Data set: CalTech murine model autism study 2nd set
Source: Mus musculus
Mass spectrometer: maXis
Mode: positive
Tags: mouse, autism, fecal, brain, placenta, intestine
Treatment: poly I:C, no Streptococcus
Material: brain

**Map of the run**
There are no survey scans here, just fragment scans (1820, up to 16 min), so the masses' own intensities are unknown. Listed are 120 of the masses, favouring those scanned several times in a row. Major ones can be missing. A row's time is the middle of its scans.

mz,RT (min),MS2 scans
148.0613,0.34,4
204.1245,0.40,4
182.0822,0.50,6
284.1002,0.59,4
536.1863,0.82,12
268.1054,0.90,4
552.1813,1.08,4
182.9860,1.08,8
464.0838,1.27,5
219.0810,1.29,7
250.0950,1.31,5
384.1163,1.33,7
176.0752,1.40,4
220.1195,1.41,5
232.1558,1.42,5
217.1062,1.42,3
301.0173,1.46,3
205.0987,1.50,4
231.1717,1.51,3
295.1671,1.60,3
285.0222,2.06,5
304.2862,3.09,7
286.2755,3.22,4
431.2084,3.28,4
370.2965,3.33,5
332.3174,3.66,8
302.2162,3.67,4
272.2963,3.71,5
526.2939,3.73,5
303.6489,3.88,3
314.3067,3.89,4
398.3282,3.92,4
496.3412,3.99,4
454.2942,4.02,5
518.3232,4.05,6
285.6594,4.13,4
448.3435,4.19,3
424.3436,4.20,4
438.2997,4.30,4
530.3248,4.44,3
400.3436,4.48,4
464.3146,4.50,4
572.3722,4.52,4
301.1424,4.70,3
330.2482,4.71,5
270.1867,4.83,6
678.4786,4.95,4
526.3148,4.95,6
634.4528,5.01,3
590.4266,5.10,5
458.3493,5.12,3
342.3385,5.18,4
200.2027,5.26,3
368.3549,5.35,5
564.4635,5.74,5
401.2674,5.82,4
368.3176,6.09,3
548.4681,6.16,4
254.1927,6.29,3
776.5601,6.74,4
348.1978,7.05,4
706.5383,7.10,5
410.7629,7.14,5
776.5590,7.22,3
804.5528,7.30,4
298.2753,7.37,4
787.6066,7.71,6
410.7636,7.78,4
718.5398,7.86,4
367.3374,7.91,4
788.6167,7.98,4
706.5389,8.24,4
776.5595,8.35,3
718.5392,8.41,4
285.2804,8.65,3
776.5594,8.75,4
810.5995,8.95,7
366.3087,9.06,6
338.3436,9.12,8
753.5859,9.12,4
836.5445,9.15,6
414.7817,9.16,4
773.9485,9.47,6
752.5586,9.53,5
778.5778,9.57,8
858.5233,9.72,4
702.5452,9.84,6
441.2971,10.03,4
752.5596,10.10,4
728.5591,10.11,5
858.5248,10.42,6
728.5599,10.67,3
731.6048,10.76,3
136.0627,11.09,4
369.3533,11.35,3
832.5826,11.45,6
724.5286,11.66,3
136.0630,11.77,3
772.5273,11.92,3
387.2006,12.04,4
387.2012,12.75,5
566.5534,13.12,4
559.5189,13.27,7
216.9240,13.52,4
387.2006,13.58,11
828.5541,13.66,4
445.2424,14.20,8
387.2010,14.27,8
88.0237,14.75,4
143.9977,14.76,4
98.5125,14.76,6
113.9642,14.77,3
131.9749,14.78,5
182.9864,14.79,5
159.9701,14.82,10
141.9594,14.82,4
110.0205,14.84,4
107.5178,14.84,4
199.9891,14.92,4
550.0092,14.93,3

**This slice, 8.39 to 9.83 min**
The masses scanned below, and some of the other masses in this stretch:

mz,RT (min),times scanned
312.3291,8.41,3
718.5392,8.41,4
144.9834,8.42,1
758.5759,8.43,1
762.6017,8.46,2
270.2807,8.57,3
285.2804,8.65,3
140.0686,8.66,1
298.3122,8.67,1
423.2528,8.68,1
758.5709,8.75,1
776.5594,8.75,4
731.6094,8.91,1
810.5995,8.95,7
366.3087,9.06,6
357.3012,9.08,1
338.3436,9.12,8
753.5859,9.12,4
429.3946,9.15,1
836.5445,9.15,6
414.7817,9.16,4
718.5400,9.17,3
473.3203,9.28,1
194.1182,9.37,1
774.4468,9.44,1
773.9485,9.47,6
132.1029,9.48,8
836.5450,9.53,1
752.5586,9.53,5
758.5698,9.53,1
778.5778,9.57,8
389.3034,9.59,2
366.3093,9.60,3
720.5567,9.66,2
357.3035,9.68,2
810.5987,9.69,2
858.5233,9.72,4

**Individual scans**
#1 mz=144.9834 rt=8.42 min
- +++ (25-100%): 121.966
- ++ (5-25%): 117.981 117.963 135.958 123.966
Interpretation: Likely inorganic or metal-containing ion.

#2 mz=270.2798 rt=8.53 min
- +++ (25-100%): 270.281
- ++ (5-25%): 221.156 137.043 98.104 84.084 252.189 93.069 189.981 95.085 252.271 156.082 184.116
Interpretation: Precursor loses H2O to 252.271. Best ion formula, uncertain: C17H36NO+.

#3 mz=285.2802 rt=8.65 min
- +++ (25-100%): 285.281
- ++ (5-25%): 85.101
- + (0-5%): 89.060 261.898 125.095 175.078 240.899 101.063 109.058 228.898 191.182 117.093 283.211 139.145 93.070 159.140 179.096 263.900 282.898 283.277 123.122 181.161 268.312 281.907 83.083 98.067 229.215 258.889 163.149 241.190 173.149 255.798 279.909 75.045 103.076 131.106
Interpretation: The ion is C18H37O2+.

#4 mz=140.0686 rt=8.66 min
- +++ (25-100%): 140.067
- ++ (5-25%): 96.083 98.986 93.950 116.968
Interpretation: Best ion formula, uncertain: C5H11NNaO2+. This ion alone may not settle the call.

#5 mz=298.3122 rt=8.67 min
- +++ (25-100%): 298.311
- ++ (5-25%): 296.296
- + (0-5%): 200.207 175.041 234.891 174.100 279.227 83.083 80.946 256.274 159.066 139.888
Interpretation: Best ion formula, uncertain: C19H40NO+.

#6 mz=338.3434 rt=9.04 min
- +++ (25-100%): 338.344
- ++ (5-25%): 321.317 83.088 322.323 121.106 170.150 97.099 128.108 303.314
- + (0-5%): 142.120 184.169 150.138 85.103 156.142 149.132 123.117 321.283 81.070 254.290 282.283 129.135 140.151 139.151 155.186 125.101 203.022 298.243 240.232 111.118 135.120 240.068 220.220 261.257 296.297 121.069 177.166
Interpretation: Precursor loses NH3 to 321.317, C3H6 to 296.297, C4H8 to 282.283. Tentatively the lipid FA 22:1 amide (C22H43NO, [M+H]+).

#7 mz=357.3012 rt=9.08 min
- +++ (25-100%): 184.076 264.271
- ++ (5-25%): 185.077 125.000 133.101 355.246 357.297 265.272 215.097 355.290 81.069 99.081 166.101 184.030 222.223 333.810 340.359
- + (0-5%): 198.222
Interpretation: Fragments with one fitting formula: 133.101 C10H13+. Ranked ion formulas (unconfirmed): C22H37N4+ 0.16.

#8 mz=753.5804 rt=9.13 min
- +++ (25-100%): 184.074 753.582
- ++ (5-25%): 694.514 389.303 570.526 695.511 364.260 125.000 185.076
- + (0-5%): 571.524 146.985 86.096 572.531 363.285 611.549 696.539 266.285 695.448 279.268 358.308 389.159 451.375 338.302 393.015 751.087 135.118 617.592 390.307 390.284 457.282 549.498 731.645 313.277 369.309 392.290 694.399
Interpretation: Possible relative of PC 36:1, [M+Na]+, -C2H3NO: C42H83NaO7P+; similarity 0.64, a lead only.

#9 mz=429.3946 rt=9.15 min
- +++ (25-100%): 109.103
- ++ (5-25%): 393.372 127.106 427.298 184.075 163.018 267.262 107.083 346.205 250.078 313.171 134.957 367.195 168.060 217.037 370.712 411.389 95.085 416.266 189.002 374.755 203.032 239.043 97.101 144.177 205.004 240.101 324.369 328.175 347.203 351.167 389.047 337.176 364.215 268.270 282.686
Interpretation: Best ion formula, uncertain: C26H53O4+.

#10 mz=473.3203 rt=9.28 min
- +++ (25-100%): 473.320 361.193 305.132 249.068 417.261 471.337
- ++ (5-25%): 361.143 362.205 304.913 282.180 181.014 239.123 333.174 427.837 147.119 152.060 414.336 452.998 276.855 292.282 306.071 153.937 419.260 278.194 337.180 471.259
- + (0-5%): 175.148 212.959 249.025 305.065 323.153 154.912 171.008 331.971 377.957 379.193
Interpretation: C29H46O3P+; most likely C29H45O3P as [M+H]+. No structure assigned. Likely class: Benzene and substituted derivatives. A better scan would help confirm this.
Structure candidates for C29H45O3P [M+H]+, most likely first:
- CC(C)(C)c1ccc(OP(C)(=O)Oc2ccc(C(C)(C)C)cc2C(C)(C)C)c(C(C)(C)C)c1 20%
- bis(2,4-ditert-butylphenyl) methyl phosphite, COP(Oc1ccc(C(C)(C)C)cc1C(C)(C)C)Oc1ccc(C(C)(C)C)cc1C(C)(C)C 11%
- Cc1cc(C(C)(C)C)c(OP(O)Oc2ccc(C(C)(C)C)cc2C(C)(C)C)c(C(C)(C)C)c1 9%
- something else 60%

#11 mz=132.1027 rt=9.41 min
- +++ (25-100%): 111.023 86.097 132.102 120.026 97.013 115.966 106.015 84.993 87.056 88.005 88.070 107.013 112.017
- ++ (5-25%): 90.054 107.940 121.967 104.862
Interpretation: Precursor loses CH2O2 to 86.097. The ion is C6H14NO2+. Much of the strong signal is not assigned to this ion.

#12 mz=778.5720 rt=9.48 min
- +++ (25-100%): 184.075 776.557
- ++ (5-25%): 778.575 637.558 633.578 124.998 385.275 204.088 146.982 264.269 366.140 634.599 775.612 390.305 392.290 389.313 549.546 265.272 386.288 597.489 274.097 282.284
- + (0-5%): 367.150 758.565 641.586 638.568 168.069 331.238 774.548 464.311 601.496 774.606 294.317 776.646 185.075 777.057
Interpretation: Best ion formula, uncertain: C45H81NO7P+. Likely class: Glycerophospholipids. A better scan would help confirm this.

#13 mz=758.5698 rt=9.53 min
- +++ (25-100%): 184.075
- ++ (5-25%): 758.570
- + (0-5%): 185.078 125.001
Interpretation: Tentatively the lipid PC 34:2 (C42H80NO8P, [M+H]+).

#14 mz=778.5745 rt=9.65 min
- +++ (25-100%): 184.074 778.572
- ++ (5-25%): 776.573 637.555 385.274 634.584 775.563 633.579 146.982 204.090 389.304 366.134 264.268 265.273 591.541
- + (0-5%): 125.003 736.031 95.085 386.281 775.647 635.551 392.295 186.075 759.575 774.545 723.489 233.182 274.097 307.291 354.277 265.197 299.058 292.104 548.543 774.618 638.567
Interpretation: Precursor loses C2H8NO4P to 637.555. Best ion formula, uncertain: C45H81NO7P+. Likely class: Glycerophospholipids.

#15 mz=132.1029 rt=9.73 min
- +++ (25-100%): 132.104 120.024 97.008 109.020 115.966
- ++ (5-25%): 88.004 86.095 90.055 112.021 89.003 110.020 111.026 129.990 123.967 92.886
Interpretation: Precursor loses C3H6 to 90.055. Best ion formula, uncertain: C6H14NO2+. A better scan would help confirm this. Much of the strong signal is not assigned to this ion.

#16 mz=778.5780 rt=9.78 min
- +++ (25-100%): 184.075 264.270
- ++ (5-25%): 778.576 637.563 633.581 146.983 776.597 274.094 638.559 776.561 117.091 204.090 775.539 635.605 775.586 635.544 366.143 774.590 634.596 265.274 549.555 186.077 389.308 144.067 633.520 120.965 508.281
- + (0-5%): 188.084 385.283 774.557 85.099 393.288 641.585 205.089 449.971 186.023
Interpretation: Precursor loses C2H8NO4P to 637.563. Best ion formula, uncertain: C45H81NO7P+. Likely class: Glycerophospholipids.

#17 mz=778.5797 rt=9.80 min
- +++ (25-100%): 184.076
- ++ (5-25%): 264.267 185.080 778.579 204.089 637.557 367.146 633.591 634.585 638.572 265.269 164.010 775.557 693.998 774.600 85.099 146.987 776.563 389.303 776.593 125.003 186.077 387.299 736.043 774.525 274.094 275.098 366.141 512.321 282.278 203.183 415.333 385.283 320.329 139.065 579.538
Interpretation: Best ion formula, uncertain: C45H81NO7P+. Likely class: Glycerophospholipids. A better scan would help confirm this.

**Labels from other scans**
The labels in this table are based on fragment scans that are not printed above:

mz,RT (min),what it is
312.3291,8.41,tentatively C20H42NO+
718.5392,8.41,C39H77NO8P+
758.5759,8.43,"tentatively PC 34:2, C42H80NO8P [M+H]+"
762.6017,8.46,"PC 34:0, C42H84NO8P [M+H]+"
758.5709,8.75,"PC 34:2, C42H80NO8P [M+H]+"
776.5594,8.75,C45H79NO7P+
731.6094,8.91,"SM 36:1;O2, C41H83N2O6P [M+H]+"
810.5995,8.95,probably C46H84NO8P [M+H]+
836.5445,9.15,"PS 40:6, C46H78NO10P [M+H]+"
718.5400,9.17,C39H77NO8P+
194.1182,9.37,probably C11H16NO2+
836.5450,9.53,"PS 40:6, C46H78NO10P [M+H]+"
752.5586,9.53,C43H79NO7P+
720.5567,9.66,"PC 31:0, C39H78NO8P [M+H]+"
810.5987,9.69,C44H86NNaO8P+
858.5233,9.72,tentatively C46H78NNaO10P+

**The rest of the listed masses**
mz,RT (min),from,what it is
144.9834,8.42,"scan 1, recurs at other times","probably an inorganic or metal-containing ion (perhaps background, or a peak's tail)"
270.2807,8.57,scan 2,tentatively C17H36NO+
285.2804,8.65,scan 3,probably C18H37O2+
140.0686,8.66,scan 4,tentatively C5H11NNaO2+
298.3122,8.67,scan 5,tentatively C19H40NO+
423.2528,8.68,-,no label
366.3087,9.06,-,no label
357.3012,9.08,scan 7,no label
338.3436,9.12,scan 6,"tentatively FA 22:1 amide, C22H43NO [M+H]+, usually a lab contaminant"
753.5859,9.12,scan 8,no label
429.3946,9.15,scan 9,tentatively C26H53O4+
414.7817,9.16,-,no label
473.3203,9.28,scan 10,probably C29H45O3P [M+H]+
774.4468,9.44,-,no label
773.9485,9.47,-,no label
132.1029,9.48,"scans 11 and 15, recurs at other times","probably C6H14NO2+ (the spectrum may be mixed) (perhaps background, or a peak's tail)"
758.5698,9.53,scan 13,"tentatively PC 34:2, C42H80NO8P [M+H]+"
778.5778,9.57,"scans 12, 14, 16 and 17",tentatively C45H81NO7P+
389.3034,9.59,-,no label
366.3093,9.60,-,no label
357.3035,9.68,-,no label